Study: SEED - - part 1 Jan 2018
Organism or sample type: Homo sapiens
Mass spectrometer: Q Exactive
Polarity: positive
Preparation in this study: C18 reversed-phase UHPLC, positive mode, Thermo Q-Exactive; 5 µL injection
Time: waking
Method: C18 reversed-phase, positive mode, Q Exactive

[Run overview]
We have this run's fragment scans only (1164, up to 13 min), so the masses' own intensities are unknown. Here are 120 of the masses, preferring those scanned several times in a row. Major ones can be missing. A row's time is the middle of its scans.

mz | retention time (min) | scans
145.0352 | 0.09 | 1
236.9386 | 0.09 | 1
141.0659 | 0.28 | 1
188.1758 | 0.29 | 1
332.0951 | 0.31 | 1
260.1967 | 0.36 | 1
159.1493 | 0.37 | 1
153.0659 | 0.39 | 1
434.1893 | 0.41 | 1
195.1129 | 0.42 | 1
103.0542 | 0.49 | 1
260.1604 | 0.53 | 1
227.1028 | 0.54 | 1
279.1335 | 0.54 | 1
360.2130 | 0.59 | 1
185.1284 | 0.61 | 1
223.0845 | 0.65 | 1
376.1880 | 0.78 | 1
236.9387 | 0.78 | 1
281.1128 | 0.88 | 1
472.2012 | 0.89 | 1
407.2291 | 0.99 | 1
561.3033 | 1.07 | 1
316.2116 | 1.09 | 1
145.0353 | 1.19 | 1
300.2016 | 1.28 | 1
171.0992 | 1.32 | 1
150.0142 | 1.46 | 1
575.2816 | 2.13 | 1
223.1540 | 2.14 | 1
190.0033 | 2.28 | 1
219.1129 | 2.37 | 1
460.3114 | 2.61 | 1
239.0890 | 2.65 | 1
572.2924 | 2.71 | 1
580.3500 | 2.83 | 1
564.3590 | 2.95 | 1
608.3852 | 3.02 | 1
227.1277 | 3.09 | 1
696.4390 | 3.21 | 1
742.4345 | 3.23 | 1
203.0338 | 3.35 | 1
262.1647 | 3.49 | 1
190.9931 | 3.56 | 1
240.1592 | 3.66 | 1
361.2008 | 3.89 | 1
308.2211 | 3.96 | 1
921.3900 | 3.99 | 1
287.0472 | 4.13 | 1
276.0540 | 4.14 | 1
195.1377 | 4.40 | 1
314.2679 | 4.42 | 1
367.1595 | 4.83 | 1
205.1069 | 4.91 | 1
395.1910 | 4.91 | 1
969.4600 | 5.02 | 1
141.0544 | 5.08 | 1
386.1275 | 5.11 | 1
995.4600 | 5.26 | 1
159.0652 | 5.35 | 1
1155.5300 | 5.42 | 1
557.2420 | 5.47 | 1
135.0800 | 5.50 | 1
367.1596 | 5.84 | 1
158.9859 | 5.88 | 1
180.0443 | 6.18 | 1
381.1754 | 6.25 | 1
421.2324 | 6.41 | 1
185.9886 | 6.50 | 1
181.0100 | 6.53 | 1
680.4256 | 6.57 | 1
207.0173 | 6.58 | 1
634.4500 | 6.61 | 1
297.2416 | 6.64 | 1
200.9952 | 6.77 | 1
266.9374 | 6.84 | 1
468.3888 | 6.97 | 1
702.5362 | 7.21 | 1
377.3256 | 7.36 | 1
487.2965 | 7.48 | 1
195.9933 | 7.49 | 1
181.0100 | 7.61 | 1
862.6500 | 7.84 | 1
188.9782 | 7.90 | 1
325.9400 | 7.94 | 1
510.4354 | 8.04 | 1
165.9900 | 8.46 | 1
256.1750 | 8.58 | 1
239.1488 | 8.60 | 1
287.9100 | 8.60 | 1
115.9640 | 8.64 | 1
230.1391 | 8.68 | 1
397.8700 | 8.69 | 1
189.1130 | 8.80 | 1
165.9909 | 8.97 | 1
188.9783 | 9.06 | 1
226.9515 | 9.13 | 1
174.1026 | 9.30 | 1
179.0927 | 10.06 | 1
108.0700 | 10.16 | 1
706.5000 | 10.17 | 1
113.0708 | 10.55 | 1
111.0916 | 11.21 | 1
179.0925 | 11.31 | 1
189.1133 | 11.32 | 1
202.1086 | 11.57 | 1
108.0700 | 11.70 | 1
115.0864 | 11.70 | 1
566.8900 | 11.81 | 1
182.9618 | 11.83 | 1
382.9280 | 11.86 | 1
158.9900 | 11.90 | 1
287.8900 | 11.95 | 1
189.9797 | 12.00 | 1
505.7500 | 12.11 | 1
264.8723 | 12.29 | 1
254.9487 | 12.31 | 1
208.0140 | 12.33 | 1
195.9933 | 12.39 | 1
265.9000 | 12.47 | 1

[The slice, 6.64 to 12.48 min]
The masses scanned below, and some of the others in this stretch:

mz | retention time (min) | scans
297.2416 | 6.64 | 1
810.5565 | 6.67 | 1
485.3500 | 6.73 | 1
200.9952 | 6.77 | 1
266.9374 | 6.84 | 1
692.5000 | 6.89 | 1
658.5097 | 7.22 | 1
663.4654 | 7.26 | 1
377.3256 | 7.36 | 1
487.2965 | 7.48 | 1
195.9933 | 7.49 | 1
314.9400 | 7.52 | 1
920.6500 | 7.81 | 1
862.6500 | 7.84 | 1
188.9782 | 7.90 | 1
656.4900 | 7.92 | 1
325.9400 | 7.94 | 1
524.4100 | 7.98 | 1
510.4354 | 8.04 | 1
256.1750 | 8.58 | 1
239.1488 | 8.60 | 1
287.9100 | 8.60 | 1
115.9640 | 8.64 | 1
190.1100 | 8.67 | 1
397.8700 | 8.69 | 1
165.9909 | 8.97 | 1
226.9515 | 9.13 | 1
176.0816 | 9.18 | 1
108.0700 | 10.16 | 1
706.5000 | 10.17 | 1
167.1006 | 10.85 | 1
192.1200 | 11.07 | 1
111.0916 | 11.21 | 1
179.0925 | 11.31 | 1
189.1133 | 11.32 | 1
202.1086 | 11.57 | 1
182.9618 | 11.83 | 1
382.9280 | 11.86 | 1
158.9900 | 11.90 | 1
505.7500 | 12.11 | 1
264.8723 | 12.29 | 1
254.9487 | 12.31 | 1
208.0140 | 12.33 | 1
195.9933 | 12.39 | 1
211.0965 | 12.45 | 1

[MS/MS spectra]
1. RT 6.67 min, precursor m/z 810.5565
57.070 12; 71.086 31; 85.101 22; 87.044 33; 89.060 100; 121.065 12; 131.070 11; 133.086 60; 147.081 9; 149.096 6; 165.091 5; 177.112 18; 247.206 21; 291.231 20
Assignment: Tentatively CCCCCCCCCc1ccc(OCCOCCOCCOCCOCCOCCOCCOCCOCCOCCOCCOCCOCCO)cc1 or a related isomer (C41H76O14, [M+NH4]+). (p = 0.52).
Fragment ions:
  m/z 57.070 C4H9+
  m/z 71.086 C5H11+
  m/z 85.101 C6H13+
  m/z 87.044 C4H7O2+
  m/z 89.060 C4H9O2+
  m/z 121.065 C8H9O+
  m/z 131.070 C6H11O3+
  m/z 133.086 C6H13O3+
  m/z 147.081 C10H11O+
  m/z 149.096 C10H13O+
  m/z 165.091 C10H13O2+
  m/z 177.112 C8H17O4+
  m/z 247.206 C17H27O+
  m/z 291.231 C19H31O2+
Possible structures for C41H76O14 [M+NH4]+ (probability):
  CCCCCCCCCc1ccc(OCCOCCOCCOCCOCCOCCOCCOCCOCCOCCOCCOCCOCCO)cc1 0.23
  CCCCCCC(C)(C)c1ccc(OCCOCCOCCOCCOCCOCCOCCOCCOCCOCCOCCOCCOCCO)cc1 0.05
  CCC(C)CCC(CC)c1ccc(OCCOCCOCCOCCOCCOCCOCCOCCOCCOCCOCCOCCOCCO)cc1 0.05
  CCCCCC(C)(CC)c1ccc(OCCOCCOCCOCCOCCOCCOCCOCCOCCOCCOCCOCCOCCO)cc1 0.03
  none of these 0.64

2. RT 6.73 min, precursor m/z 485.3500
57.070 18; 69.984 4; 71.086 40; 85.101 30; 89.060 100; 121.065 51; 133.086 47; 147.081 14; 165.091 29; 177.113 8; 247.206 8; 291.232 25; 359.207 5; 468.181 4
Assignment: Tentatively CCCCCCCCCc1ccc(OCCOCCOCCOCCOCCOCCO)cc1 or a related isomer (C27H48O7, [M+H]+). (p = 0.53).
Fragment ions:
  m/z 57.070 C4H9+
  m/z 71.086 C5H11+
  m/z 85.101 C6H13+
  m/z 121.065 C8H9O+
  m/z 147.081 C10H11O+
  m/z 165.091 C10H13O2+
  m/z 247.206 C17H27O+
  m/z 291.232 C19H31O2+ (loss of C8H18O5)
  m/z 359.207 C18H31O7+ (loss of C9H18)
Possible structures for C27H48O7 [M+H]+ (probability):
  CCCCCCCCCc1ccc(OCCOCCOCCOCCOCCOCCO)cc1 0.32
  CCCCCCC(C)(C)c1ccc(OCCOCCOCCOCCOCCOCCO)cc1 0.12
  CCC(C)CCC(CC)c1ccc(OCCOCCOCCOCCOCCOCCO)cc1 0.04
  none of these 0.52

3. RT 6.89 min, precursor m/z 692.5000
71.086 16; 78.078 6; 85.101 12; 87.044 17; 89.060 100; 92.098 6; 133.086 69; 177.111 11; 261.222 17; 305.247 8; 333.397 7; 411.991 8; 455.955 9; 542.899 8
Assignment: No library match. No formula scored well. By mass alone: 89.060 C4H9O2+, 87.044 C4H7O2+, 85.101 C6H13+, 71.086 C5H11+.

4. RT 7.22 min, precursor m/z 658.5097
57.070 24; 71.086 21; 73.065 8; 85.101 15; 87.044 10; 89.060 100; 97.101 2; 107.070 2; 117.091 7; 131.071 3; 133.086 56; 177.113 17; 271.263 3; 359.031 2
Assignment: Tentatively C13-Alcohol-10-ethoxylate, CCCCCCCCCCCCCOCCOCCOCCOCCOCCOCCOCCOCCOCCOCCO or a related isomer (C33H68O11, [M+NH4]+). (p = 0.52). Likely class: Organooxygen compounds.
Fragment ions:
  m/z 57.070 C4H9+
  m/z 71.086 C5H11+
  m/z 73.065 C4H9O+
  m/z 85.101 C6H13+
  m/z 87.044 C4H7O2+
  m/z 89.060 C4H9O2+
  m/z 117.091 C6H13O2+
  m/z 133.086 C6H13O3+
  m/z 177.113 C8H17O4+
Possible structures for C33H68O11 [M+NH4]+ (probability):
  C13-Alcohol-10-ethoxylate, CCCCCCCCCCCCCOCCOCCOCCOCCOCCOCCOCCOCCOCCOCCO 0.38
  CC(C)CCCCCCCCCCOCCOCCOCCOCCOCCOCCOCCOCCOCCOCCO 0.04
  none of these 0.58

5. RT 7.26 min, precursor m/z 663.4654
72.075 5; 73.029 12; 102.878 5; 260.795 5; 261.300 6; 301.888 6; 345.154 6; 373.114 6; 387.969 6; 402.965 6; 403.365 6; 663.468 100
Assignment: Appears at about the same time as scan 4, and the two masses fit one molecule, C33H68O11, as [M+NH4]+ there and [M+Na]+ here. That would make the ion C33H68NaO11+.

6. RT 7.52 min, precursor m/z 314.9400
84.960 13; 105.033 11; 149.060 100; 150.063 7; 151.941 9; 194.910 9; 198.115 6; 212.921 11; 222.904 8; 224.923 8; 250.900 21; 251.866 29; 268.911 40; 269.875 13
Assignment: Likely inorganic or metal-containing ion. (p = 0.80)

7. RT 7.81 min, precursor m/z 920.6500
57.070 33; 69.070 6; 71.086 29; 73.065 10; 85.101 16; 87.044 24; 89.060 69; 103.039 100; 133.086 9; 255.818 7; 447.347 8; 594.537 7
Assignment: Ion C45H94NO17+, likely [M+NH4]+ of C45H90O17; structure open. (p = 0.80).
Fragment ions:
  m/z 57.070 C4H9+
  m/z 69.070 C5H9+
  m/z 71.086 C5H11+
  m/z 73.065 C4H9O+
  m/z 85.101 C6H13+
  m/z 87.044 C4H7O2+
  m/z 89.060 C4H9O2+
  m/z 103.039 C4H7O3+
  m/z 133.086 C6H13O3+
  m/z 447.347 C28H47O4+
Possible structures for C45H90O17 [M+NH4]+ (probability):
  CCCCCCCCCCCCCCCOCCOCCOCCOCCOCCOCCOCCOCCOCCOCCOCCOCCOCCOCCOCC(=O)O (in silico) 0.10
  none of these 0.90

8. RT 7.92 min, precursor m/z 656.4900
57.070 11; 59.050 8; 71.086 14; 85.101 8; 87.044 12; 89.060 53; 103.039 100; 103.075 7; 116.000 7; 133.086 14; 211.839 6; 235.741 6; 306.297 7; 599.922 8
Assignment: Tentatively CCCCCCCCCCCCCCCOCCOCCOCCOCCOCCOCCOCCOCCOCC(=O)O or a related isomer (C33H66O11, [M+NH4]+). (p = 0.59).
Fragment ions:
  m/z 57.070 C4H9+
  m/z 59.050 C3H7O+
  m/z 71.086 C5H11+
  m/z 85.101 C6H13+
  m/z 87.044 C4H7O2+
  m/z 89.060 C4H9O2+
  m/z 103.039 C4H7O3+
  m/z 103.075 C5H11O2+
  m/z 133.086 C6H13O3+

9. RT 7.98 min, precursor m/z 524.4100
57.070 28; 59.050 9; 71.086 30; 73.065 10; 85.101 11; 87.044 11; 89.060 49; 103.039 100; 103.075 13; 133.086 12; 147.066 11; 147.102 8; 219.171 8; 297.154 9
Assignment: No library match. Candidate ion formulas, none certain: C27H59NO6P+, score 0.09. By mass alone: 147.102 C7H15O3+, 103.039 C4H7O3+, 89.060 C4H9O2+, 87.044 C4H7O2+, 85.101 C6H13+, 73.065 C4H9O+, 71.086 C5H11+, 59.050 C3H7O+, 57.070 C4H9+.

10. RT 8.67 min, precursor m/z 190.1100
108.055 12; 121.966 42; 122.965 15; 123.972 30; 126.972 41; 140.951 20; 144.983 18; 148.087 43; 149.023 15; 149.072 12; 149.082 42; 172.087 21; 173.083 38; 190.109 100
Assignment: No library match. No formula scored well. Mass differences fit NH3 to 173.083. By mass alone: 148.087 C8H10N3+, 108.055 C5H6N3+.

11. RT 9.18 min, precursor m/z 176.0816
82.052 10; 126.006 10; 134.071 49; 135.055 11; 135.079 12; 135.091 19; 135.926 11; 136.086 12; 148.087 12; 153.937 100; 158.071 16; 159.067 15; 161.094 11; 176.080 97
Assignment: Best ion formula, uncertain: C9H10N3O+. This spectrum alone may not be enough to confirm it.

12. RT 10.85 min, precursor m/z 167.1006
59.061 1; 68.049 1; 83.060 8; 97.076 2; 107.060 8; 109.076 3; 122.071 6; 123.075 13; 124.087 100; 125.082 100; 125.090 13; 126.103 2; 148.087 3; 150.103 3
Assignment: The ion is C8H12N3O+. The selected precursor is its M+1 isotope peak.

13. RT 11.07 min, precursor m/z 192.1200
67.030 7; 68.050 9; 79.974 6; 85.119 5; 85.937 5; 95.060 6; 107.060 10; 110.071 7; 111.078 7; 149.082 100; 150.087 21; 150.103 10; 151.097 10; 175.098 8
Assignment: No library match. No formula scored well. By mass alone: 95.060 C5H7N2+.

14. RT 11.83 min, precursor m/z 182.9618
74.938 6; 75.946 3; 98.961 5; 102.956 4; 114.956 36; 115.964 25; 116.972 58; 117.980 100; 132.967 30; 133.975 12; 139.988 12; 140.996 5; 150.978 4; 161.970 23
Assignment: Likely inorganic or metal-containing ion. (p = 0.80)

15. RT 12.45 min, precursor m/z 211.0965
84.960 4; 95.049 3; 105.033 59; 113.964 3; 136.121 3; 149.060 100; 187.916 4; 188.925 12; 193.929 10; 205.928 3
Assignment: Tentatively 2-(2-Hydroxyethoxy)ethyl benzoate, O=C(OCCOCCO)c1ccccc1 or a related isomer (C11H14O4, [M+H]+). (p = 0.52). Likely class: Benzene and substituted derivatives.
Fragment ions:
  m/z 105.033 C7H5O+ (loss of C4H10O3)
  m/z 149.060 C9H9O2+ (loss of C2H6O2)
Possible structures for C11H14O4 [M+H]+ (probability):
  2-(2-Hydroxyethoxy)ethyl benzoate, O=C(OCCOCCO)c1ccccc1 0.48
  none of these 0.52

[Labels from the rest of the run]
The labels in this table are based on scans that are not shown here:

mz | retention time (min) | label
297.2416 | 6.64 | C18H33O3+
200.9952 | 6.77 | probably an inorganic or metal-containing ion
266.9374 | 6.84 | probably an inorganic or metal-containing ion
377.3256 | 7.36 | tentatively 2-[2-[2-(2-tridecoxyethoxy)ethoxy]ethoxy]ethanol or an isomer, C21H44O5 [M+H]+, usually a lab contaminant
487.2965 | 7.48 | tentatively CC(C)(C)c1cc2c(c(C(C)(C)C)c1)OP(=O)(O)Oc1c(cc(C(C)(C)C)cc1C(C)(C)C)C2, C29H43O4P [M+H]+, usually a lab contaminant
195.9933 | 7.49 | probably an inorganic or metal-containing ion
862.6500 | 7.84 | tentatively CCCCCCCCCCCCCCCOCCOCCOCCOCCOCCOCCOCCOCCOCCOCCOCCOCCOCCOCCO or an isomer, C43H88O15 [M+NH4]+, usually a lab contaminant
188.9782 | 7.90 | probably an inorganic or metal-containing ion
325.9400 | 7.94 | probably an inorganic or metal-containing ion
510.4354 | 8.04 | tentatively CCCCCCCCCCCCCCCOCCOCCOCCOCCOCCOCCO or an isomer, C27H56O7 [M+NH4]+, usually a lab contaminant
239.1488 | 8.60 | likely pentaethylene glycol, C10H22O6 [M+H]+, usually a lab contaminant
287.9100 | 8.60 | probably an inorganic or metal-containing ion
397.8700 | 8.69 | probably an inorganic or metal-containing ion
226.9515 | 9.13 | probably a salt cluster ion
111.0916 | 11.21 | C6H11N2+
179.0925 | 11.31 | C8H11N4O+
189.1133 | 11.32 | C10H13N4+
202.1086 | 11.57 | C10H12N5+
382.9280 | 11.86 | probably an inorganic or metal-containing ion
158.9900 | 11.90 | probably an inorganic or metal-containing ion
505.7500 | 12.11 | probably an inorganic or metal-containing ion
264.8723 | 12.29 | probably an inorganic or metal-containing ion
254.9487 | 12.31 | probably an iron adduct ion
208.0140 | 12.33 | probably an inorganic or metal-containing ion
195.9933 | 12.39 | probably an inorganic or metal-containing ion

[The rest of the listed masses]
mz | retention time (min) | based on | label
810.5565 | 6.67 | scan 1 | tentatively CCCCCCCCCc1ccc(OCCOCCOCCOCCOCCOCCOCCOCCOCCOCCOCCOCCOCCO)cc1 or an isomer, C41H76O14 [M+NH4]+, usually a lab contaminant
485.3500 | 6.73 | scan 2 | tentatively CCCCCCCCCc1ccc(OCCOCCOCCOCCOCCOCCO)cc1 or an isomer, C27H48O7 [M+H]+, usually a lab contaminant
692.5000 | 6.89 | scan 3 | not assigned
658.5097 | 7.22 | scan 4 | tentatively C13-Alcohol-10-ethoxylate or an isomer, C33H68O11 [M+NH4]+, usually a lab contaminant
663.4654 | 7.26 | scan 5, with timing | probably [M+Na]+ of the molecule that gives 658.5097 (tentatively C13-Alcohol-10-ethoxylate or an isomer), usually a lab contaminant
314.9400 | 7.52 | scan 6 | probably an inorganic or metal-containing ion
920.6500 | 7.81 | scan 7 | probably C45H90O17 [M+NH4]+, in a PEG-type series, so probably a contaminant
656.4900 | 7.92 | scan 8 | tentatively CCCCCCCCCCCCCCCOCCOCCOCCOCCOCCOCCOCCOCCOCC(=O)O or an isomer, C33H66O11 [M+NH4]+, usually a lab contaminant
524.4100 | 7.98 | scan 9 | not assigned
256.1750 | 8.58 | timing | probably [M+NH4]+ of the molecule that gives 239.1488 (likely pentaethylene glycol), usually a lab contaminant
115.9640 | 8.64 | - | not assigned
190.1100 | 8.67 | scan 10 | not assigned
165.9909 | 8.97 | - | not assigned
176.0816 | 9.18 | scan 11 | tentatively C9H10N3O+
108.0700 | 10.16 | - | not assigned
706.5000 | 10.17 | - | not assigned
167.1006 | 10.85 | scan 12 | perhaps an isotope peak of C8H12N3O+
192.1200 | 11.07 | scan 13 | not assigned
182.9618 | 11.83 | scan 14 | probably an inorganic or metal-containing ion
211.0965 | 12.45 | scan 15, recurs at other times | tentatively 2-(2-Hydroxyethoxy)ethyl benzoate or an isomer, C11H14O4 [M+H]+, usually a lab contaminant (perhaps background, or a peak's tail)

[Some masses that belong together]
- At 7.22 min, 2 masses probably come from one molecule, tentatively C13-Alcohol-10-ethoxylate or an isomer (C33H68O11), usually a lab contaminant: 658.5097 [M+NH4]+ and 663.4654 [M+Na]+.
- At 8.60 min, 2 masses probably come from one molecule, likely pentaethylene glycol (C10H22O6), usually a lab contaminant: 239.1488 [M+H]+ and 256.1750 [M+NH4]+.